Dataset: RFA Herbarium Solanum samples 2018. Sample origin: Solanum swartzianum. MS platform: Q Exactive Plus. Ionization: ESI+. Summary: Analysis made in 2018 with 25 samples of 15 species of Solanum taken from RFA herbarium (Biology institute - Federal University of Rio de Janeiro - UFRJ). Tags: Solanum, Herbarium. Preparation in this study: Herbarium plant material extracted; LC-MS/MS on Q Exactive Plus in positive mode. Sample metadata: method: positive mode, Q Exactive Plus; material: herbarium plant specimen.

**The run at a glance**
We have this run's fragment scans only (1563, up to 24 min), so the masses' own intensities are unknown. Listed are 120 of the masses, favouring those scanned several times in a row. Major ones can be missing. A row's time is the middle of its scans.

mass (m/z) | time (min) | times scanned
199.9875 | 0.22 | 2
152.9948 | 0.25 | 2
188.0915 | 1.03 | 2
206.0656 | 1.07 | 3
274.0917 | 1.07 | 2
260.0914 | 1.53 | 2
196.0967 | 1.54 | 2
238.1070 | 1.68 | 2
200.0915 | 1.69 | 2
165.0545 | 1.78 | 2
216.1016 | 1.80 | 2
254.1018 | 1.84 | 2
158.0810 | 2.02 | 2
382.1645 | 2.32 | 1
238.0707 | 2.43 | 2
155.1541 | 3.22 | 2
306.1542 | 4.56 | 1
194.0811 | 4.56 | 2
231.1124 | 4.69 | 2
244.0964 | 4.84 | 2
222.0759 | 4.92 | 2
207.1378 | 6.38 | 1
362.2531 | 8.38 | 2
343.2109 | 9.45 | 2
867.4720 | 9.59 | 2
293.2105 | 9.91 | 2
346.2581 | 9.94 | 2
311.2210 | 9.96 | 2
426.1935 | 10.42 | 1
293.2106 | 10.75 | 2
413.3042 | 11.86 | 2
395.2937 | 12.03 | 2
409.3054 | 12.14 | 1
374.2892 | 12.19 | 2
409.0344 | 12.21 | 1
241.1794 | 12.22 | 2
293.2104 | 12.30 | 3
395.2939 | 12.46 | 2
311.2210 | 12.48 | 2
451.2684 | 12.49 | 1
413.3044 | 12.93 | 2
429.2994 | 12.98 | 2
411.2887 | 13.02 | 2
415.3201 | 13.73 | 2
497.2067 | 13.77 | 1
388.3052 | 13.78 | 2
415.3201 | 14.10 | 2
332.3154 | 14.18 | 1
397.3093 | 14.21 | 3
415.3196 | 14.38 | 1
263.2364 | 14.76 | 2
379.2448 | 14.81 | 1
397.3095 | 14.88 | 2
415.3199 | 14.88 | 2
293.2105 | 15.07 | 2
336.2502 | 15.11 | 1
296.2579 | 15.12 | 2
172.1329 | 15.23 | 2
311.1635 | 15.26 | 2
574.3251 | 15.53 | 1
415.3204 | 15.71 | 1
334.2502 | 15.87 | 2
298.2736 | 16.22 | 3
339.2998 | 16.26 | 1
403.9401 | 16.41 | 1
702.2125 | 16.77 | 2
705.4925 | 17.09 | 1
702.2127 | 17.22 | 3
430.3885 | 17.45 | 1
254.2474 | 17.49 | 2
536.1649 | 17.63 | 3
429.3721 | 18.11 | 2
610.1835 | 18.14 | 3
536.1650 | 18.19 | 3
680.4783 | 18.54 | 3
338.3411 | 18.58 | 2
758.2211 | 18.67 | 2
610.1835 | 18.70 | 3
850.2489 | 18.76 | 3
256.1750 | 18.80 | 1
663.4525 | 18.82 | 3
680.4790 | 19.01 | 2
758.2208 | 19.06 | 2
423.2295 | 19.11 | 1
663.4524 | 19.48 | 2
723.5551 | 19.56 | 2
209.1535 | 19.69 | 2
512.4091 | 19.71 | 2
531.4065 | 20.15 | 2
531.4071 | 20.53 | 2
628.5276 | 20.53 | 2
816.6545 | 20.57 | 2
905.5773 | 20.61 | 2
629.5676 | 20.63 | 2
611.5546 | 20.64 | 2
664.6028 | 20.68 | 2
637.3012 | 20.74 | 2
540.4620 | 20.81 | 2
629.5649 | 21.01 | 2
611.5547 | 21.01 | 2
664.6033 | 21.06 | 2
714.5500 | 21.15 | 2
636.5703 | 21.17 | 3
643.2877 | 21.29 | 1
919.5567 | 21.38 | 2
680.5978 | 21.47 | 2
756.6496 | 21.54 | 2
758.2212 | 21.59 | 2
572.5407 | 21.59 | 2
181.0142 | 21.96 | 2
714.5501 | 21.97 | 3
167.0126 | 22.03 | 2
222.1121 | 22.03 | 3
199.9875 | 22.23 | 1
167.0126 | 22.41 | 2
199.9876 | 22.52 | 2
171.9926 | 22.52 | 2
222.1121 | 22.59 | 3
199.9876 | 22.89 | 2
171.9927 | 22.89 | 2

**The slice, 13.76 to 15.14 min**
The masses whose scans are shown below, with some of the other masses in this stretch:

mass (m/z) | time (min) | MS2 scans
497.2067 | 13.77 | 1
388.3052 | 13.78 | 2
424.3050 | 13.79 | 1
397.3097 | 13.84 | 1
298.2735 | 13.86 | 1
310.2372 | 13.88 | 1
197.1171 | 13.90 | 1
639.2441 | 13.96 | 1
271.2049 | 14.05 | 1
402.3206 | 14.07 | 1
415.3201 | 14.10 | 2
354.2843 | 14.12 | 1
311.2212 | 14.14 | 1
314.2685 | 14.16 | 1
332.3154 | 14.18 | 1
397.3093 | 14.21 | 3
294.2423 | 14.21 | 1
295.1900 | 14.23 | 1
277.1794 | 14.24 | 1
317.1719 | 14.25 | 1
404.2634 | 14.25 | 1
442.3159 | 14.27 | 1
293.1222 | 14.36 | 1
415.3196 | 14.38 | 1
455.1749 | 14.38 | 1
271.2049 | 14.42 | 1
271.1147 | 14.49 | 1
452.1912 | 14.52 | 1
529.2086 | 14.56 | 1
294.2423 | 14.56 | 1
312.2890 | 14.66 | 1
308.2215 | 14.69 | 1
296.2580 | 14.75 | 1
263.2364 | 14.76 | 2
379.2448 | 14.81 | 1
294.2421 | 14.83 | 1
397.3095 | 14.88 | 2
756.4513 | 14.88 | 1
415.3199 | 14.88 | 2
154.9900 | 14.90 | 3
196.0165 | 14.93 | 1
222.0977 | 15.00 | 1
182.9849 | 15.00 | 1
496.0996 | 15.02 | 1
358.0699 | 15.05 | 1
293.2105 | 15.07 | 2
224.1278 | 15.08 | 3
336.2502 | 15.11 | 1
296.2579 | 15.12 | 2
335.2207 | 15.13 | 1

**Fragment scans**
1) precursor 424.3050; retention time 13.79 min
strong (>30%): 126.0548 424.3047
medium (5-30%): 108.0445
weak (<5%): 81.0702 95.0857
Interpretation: Ion formula C24H42NO5+; adduct and structure open.
Annotated peaks: 95.0857 C7H11+ | 108.0445 C6H6NO+ | 126.0548 C6H8NO2+ | 424.3047 C24H42NO5+ (precursor)

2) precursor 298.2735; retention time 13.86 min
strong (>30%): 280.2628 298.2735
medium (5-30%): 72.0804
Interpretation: C18H36NO2+; most likely C18H35NO2 as [M+H]+. No structure assigned.
Ranked candidates for C18H35NO2 [M+H]+: 24% Cassine, CC(=O)CCCCCCCCCCC1CCC(O)C(C)N1 | 76% not listed
Annotated peaks: 72.0804 C4H10N+ | 280.2628 C18H34NO+ | 298.2735 C18H36NO2+ (precursor)

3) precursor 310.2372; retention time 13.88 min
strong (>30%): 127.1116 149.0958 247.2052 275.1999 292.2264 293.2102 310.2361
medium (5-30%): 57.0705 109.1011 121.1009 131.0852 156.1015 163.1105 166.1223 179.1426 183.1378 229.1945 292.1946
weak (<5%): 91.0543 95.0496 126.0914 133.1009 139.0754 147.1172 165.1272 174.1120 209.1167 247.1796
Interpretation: Ion formula C18H32NO3+; adduct and structure open.
Annotated peaks: 57.0705 C4H9+ | 109.1011 C8H13+ | 121.1009 C9H13+ | 126.0914 C7H12NO+ | 127.1116 C8H15O+ | 131.0852 C10H11+ | 139.0754 C8H11O2+ | 149.0958 C10H13O+ | 156.1015 C8H14NO2+ | 166.1223 C10H16NO+ | 174.1120 C8H16NO3+ | 179.1426 C12H19O+ | 183.1378 C11H19O2+ | 209.1167 C12H17O3+ | 229.1945 C17H25+ | 247.2052 C17H27O+ | 275.1999 C18H27O2+ | 292.2264 C18H30NO2+ | 293.2102 C18H29O3+ | 310.2361 C18H32NO3+ (precursor)

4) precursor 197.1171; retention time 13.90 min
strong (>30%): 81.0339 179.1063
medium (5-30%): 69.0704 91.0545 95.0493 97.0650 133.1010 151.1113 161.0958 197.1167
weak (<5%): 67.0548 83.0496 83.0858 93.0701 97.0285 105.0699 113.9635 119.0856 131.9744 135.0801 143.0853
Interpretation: C11H17O3+; most likely C11H16O3 as [M+H]+. No structure assigned.
Ranked candidates for C11H16O3 [M+H]+: 15% 7-(furan-2-yl)heptanoic acid, O=C(O)CCCCCCc1ccco1 (in silico) | 85% not listed
Annotated peaks: 69.0704 C5H9+ | 81.0339 C5H5O+ | 83.0496 C5H7O+ | 83.0858 C6H11+ | 91.0545 C7H7+ | 95.0493 C6H7O+ | 97.0650 C6H9O+ | 119.0856 C9H11+ | 133.1010 C10H13+ | 151.1113 C10H15O+ | 161.0958 C11H13O+ | 179.1063 C11H15O2+ | 197.1167 C11H17O3+ (precursor)

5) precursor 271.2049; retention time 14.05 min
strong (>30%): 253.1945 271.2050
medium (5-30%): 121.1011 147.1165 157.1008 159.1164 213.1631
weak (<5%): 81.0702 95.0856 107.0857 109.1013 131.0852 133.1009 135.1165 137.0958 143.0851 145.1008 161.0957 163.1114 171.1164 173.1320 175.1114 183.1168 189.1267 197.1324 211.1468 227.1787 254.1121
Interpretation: Ion formula C19H27O+; adduct and structure open. Class: Steroids and steroid derivatives.
Annotated peaks: 95.0856 C7H11+ | 107.0857 C8H11+ | 109.1013 C8H13+ | 121.1011 C9H13+ | 131.0852 C10H11+ | 133.1009 C10H13+ | 135.1165 C10H15+ | 143.0851 C11H11+ | 145.1008 C11H13+ | 147.1165 C11H15+ | 157.1008 C12H13+ | 159.1164 C12H15+ | 161.0957 C11H13O+ | 171.1164 C13H15+ | 175.1114 C12H15O+ | 197.1324 C15H17+ | 213.1631 C16H21+ | 253.1945 C19H25+ | 271.2050 C19H27O+ (precursor)

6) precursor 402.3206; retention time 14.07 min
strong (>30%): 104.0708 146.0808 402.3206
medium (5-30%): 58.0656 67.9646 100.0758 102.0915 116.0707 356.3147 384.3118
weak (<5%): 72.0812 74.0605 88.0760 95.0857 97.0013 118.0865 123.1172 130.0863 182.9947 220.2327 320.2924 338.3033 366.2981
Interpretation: Ion formula C22H44NO5+; adduct and structure open.
Annotated peaks: 58.0656 C3H8N+ | 72.0812 C4H10N+ | 74.0605 C3H8NO+ | 88.0760 C4H10NO+ | 95.0857 C7H11+ | 100.0758 C5H10NO+ | 102.0915 C5H12NO+ | 104.0708 C4H10NO2+ | 116.0707 C5H10NO2+ | 130.0863 C6H12NO2+ | 146.0808 C6H12NO3+ | 356.3147 C21H42NO3+ | 402.3206 C22H44NO5+ (precursor)

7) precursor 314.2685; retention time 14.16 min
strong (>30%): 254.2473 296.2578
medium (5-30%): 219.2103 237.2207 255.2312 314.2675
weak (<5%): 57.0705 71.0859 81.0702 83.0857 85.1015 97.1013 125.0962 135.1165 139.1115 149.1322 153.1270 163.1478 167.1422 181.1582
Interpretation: Level 3: related to the [M+H]+ ion of N-(10-hydroxy-10-methylundecyl)acetamide, CC(=O)NCCCCCCCCCC(C)(C)O, with +C4H6O (+70.0419 Da). 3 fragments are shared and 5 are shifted. Likely C18H35NO3, observed as [M+H]+. The link is tentative.
Annotated peaks: 57.0705 C4H9+ | 71.0859 C5H11+ | 83.0857 C6H11+ | 85.1015 C6H13+ | 97.1013 C7H13+ | 139.1115 C9H15O+ | 153.1270 C10H17O+ | 167.1422 C11H19O+ | 181.1582 C12H21O+ | 254.2473 C16H32NO+ | 296.2578 C18H34NO2+ | 314.2675 C18H36NO3+ (precursor)

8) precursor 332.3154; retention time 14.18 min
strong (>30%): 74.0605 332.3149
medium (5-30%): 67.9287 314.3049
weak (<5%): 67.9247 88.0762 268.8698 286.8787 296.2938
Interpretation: C19H42NO3+; most likely C19H41NO3 as [M+H]+. No structure assigned.
Ranked candidates for C19H41NO3 [M+H]+: 16% 2-(methylamino)octadecane-1,3,4-triol, CCCCCCCCCCCCCCC(O)C(O)C(CO)NC | 84% not listed
Annotated peaks: 74.0605 C3H8NO+ | 88.0762 C4H10NO+ | 296.2938 C19H38NO+ | 314.3049 C19H40NO2+ | 332.3149 C19H42NO3+ (precursor)

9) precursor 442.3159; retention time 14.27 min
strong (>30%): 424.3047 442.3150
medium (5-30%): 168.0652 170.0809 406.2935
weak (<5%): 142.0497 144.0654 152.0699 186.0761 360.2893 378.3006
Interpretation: Ion formula probably C24H44NO6+.
Annotated peaks: 142.0497 C6H8NO3+ | 168.0652 C8H10NO3+ | 170.0809 C8H12NO3+ | 424.3047 C24H42NO5+ | 442.3150 C24H44NO6+ (precursor)

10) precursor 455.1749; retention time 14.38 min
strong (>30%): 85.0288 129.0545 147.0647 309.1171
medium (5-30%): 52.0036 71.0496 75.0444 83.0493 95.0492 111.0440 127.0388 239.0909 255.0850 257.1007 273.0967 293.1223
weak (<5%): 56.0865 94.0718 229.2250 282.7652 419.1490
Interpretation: Ion formula C18H31O13+; adduct and structure open. Class: Organooxygen compounds.
Annotated peaks: 71.0496 C4H7O+ | 75.0444 C3H7O2+ | 83.0493 C5H7O+ | 85.0288 C4H5O2+ | 95.0492 C6H7O+ | 111.0440 C6H7O2+ | 127.0388 C6H7O3+ | 129.0545 C6H9O3+ | 147.0647 C6H11O4+ | 239.0909 C12H15O5+ | 257.1007 C12H17O6+ | 273.0967 C12H17O7+ | 293.1223 C12H21O8+ | 309.1171 C12H21O9+

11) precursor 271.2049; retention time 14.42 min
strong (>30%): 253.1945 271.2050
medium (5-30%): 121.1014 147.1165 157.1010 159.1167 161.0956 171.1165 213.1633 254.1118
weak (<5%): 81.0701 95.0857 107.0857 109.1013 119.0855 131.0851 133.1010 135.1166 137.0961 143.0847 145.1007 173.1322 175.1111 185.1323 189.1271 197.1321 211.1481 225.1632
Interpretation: Ion formula C19H27O+; adduct and structure open. Class: Steroids and steroid derivatives.
Annotated peaks: 81.0701 C6H9+ | 95.0857 C7H11+ | 107.0857 C8H11+ | 109.1013 C8H13+ | 121.1014 C9H13+ | 131.0851 C10H11+ | 133.1010 C10H13+ | 135.1166 C10H15+ | 137.0961 C9H13O+ | 145.1007 C11H13+ | 147.1165 C11H15+ | 157.1010 C12H13+ | 159.1167 C12H15+ | 161.0956 C11H13O+ | 171.1165 C13H15+ | 175.1111 C12H15O+ | 197.1321 C15H17+ | 211.1481 C16H19+ | 213.1633 C16H21+ | 253.1945 C19H25+ | 271.2050 C19H27O+ (precursor)

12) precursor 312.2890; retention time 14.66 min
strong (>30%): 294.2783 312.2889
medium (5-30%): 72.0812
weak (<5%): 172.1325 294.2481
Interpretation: C19H38NO2+; most likely C19H37NO2 as [M+H]+. No structure assigned.
Ranked candidates for C19H37NO2 [M+H]+: 19% O=C(CCCCCCCCCCCCCCO)N1CCCC1 (in silico) | 81% not listed
Annotated peaks: 72.0812 C4H10N+ | 294.2783 C19H36NO+ | 312.2889 C19H38NO2+ (precursor)

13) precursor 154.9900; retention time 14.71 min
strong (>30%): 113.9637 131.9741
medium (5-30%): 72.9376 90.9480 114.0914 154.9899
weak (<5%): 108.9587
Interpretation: Likely inorganic or metal-containing ion.

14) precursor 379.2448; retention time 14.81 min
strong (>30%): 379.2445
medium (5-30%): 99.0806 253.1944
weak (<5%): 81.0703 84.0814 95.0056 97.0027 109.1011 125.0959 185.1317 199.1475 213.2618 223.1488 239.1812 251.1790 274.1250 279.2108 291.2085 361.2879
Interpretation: Ion formula probably C20H36NaO5+. Another ion of the same compound would help confirm this.
Annotated peaks: 81.0703 C6H9+ | 99.0806 C6H11O+ | 109.1011 C8H13+ | 125.0959 C8H13O+ | 185.1317 C14H17+ | 199.1475 C15H19+ | 223.1488 C17H19+ | 251.1790 C19H23+ | 253.1944 C19H25+ | 379.2445 C20H36NaO5+ (precursor)

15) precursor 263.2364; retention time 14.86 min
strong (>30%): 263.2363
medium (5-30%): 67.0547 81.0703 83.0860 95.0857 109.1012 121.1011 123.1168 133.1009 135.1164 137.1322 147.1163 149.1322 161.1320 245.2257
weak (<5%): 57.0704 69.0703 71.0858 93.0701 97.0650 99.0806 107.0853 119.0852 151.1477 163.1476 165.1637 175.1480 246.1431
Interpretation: Ion formula C18H31O+; adduct and structure open. Class: Fatty Acyls.
Annotated peaks: 57.0704 C4H9+ | 67.0547 C5H7+ | 69.0703 C5H9+ | 71.0858 C5H11+ | 81.0703 C6H9+ | 83.0860 C6H11+ | 93.0701 C7H9+ | 95.0857 C7H11+ | 97.0650 C6H9O+ | 99.0806 C6H11O+ | 107.0853 C8H11+ | 109.1012 C8H13+ | 119.0852 C9H11+ | 121.1011 C9H13+ | 123.1168 C9H15+ | 133.1009 C10H13+ | 135.1164 C10H15+ | 137.1322 C10H17+ | 147.1163 C11H15+ | 149.1322 C11H17+ | 151.1477 C11H19+ | 161.1320 C12H17+ | 163.1476 C12H19+ | 165.1637 C12H21+ | 175.1480 C13H19+ | 245.2257 C18H29+ | 263.2363 C18H31O+ (precursor)

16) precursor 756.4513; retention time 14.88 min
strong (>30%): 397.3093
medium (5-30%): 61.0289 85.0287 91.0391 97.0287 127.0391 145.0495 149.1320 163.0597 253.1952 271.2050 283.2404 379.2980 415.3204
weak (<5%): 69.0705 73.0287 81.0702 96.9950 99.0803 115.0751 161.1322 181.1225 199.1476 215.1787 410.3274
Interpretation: [M+NH4]+ of C39H62O13; a weak lead is Melongoside F, CC1CCC2(OC1)OC1CC3C4CC=C5CC(OC6OC(CO)C(O)C(O)C6OC6OC(CO)C(O)C(O)C6O)CCC5(C)C4CCC3(C)C1C2C or something close to it. Class: Steroids and steroid derivatives.
Ranked candidates for C39H62O13 [M+NH4]+: 6% Funkioside C, CC1CCC2(OC1)OC1CC3C4CC=C5CC(OC6OC(CO)C(OC7OC(CO)C(O)C(O)C7O)C(O)C6O)CCC5(C)C4CCC3(C)C1C2C | 6% Melongoside F, CC1CCC2(OC1)OC1CC3C4CC=C5CC(OC6OC(CO)C(O)C(O)C6OC6OC(CO)C(O)C(O)C6O)CCC5(C)C4CCC3(C)C1C2C | 3% CC1CCC2(OC1)OC1CC3C4CC=C5CC(OC6OC(CO)C(O)C(OC7OC(CO)C(O)C(O)C7O)C6O)CCC5(C)C4CCC3(C)C1C2C | 85% not listed
Annotated peaks: 61.0289 C2H5O2+ | 85.0287 C4H5O2+ | 91.0391 C3H7O3+ | 97.0287 C5H5O2+ | 127.0391 C6H7O3+ | 145.0495 C6H9O4+ | 149.1320 C11H17+ | 161.1322 C12H17+ | 163.0597 C6H11O5+ | 253.1952 C19H25+ | 271.2050 C19H27O+ | 397.3093 C27H41O2+ | 415.3204 C27H43O3+

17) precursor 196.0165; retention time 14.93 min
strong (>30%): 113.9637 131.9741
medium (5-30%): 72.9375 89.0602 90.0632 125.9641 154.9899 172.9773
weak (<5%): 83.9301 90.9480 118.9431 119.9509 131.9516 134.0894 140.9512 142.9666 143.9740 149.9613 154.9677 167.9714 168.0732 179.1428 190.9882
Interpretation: Likely inorganic or metal-containing ion.

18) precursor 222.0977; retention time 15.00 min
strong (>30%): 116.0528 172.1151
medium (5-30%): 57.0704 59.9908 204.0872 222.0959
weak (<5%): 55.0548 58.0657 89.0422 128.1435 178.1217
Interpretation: Tentatively hydroxy N,N-dibutylcarbamodithioate, CCCCN(CCCC)C(=S)SO (C9H19NOS2, [M+H]+). Class: Organonitrogen compounds.
Ranked candidates for C9H19NOS2 [M+H]+: 60% hydroxy N,N-dibutylcarbamodithioate, CCCCN(CCCC)C(=S)SO | 40% not listed
Annotated peaks: 57.0704 C4H9+ | 59.9908 CH2NS+ | 116.0528 C5H10NS+ | 128.1435 C8H18N+ | 172.1151 C9H18NS+ | 204.0872 C9H18NS2+ | 222.0959 C9H20NOS2+ (precursor)

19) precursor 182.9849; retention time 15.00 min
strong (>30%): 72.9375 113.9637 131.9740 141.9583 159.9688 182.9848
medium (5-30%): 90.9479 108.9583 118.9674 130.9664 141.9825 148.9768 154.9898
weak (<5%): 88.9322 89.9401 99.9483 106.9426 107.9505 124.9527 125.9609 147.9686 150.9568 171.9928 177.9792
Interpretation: Likely inorganic or metal-containing ion.

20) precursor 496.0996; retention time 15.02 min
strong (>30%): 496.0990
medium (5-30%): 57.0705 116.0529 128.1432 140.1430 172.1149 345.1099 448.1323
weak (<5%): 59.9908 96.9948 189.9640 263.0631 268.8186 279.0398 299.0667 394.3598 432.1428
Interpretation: Small ions: 140.1430 C9H18N+, 128.1432 C8H18N+.

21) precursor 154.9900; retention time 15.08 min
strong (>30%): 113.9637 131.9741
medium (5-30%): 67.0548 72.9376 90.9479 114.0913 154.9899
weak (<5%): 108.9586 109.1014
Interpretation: Likely inorganic or metal-containing ion.

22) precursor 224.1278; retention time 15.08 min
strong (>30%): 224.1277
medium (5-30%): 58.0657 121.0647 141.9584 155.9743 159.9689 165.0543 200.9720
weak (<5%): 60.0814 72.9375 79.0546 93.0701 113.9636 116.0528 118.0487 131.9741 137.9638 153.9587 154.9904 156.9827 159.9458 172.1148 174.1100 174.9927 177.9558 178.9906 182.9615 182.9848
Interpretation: Ion formula probably C12H18NO3+.

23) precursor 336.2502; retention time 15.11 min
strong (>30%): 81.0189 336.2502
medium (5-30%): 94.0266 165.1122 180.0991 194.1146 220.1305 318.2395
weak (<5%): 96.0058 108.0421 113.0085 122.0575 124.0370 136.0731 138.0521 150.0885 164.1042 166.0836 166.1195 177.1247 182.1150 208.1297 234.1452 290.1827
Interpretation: C18H35NNaO3+; most likely C18H35NO3 as [M+Na]+. No structure assigned.
Annotated peaks: 94.0266 C3H5NNaO+ | 108.0421 C4H7NNaO+ | 122.0575 C5H9NNaO+ | 124.0370 C4H7NNaO2+ | 136.0731 C6H11NNaO+ | 150.0885 C7H13NNaO+ | 164.1042 C8H15NNaO+ | 166.1195 C8H17NNaO+ | 180.0991 C8H15NNaO2+ | 182.1150 C8H17NNaO2+ | 194.1146 C9H17NNaO2+ | 220.1305 C11H19NNaO2+ | 318.2395 C18H33NNaO2+ | 336.2502 C18H35NNaO3+ (precursor)

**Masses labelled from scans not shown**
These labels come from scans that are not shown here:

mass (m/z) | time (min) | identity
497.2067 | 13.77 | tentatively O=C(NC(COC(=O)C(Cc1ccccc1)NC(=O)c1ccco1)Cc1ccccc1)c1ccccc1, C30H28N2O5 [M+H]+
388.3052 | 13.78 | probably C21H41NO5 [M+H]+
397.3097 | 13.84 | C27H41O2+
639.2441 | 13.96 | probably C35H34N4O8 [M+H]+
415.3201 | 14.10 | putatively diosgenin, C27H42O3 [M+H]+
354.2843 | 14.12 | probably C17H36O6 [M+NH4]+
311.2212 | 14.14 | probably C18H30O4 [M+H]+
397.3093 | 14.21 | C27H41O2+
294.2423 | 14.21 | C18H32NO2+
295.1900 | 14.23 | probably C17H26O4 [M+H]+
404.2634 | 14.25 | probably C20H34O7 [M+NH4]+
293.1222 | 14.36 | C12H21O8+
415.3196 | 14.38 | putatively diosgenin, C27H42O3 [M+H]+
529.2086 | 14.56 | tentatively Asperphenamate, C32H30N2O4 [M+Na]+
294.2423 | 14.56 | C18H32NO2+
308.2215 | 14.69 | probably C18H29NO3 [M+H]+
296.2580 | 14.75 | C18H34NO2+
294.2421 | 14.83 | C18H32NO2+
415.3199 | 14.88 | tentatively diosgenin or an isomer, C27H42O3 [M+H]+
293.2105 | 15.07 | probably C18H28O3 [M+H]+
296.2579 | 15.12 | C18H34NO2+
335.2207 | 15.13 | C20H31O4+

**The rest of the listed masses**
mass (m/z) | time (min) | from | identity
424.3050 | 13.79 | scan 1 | C24H42NO5+
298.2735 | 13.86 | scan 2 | probably C18H35NO2 [M+H]+
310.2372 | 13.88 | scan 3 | C18H32NO3+
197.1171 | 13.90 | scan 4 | probably C11H16O3 [M+H]+
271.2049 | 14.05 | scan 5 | C19H27O+
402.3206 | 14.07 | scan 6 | C22H44NO5+
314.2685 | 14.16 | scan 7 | probably C18H35NO3 [M+H]+
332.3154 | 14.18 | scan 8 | probably C19H41NO3 [M+H]+
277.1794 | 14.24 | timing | probably [M+H-H2O]+ of the molecule that gives 295.1900 (C17H26O4)
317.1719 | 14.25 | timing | probably [M+Na]+ of the molecule that gives 295.1900 (C17H26O4)
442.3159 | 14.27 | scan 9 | tentatively C24H44NO6+
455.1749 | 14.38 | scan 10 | C18H31O13+
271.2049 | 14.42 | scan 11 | C19H27O+
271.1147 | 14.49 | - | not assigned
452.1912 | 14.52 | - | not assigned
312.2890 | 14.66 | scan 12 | probably C19H37NO2 [M+H]+
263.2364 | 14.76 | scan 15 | C18H31O+
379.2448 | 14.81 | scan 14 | tentatively C20H36NaO5+
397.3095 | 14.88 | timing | probably [M+H-H2O]+ of the molecule that gives 415.3199 (tentatively diosgenin or an isomer)
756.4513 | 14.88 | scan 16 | tentatively Melongoside F or an isomer, C39H62O13 [M+NH4]+
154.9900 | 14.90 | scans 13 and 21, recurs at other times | probably an inorganic or metal-containing ion (perhaps background, or a peak's tail)
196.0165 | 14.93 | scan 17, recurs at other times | probably an inorganic or metal-containing ion (perhaps background, or a peak's tail)
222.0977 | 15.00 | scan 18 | tentatively hydroxy N,N-dibutylcarbamodithioate, C9H19NOS2 [M+H]+, usually a lab contaminant
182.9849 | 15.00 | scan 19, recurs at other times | probably an inorganic or metal-containing ion (perhaps background, or a peak's tail)
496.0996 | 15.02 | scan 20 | not assigned
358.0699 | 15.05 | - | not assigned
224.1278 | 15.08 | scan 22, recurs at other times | tentatively C12H18NO3+ (perhaps background, or a peak's tail)
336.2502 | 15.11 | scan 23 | probably C18H35NO3 [M+Na]+

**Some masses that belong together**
- At 14.23 min, 3 masses probably come from one molecule, C17H26O4: 295.1900 [M+H]+, 317.1719 [M+Na]+ and 277.1794 [M+H-H2O]+.
- At 14.88 min, 2 masses probably come from one molecule, tentatively diosgenin or an isomer (C27H42O3): 415.3199 [M+H]+ and 397.3095 [M+H-H2O]+.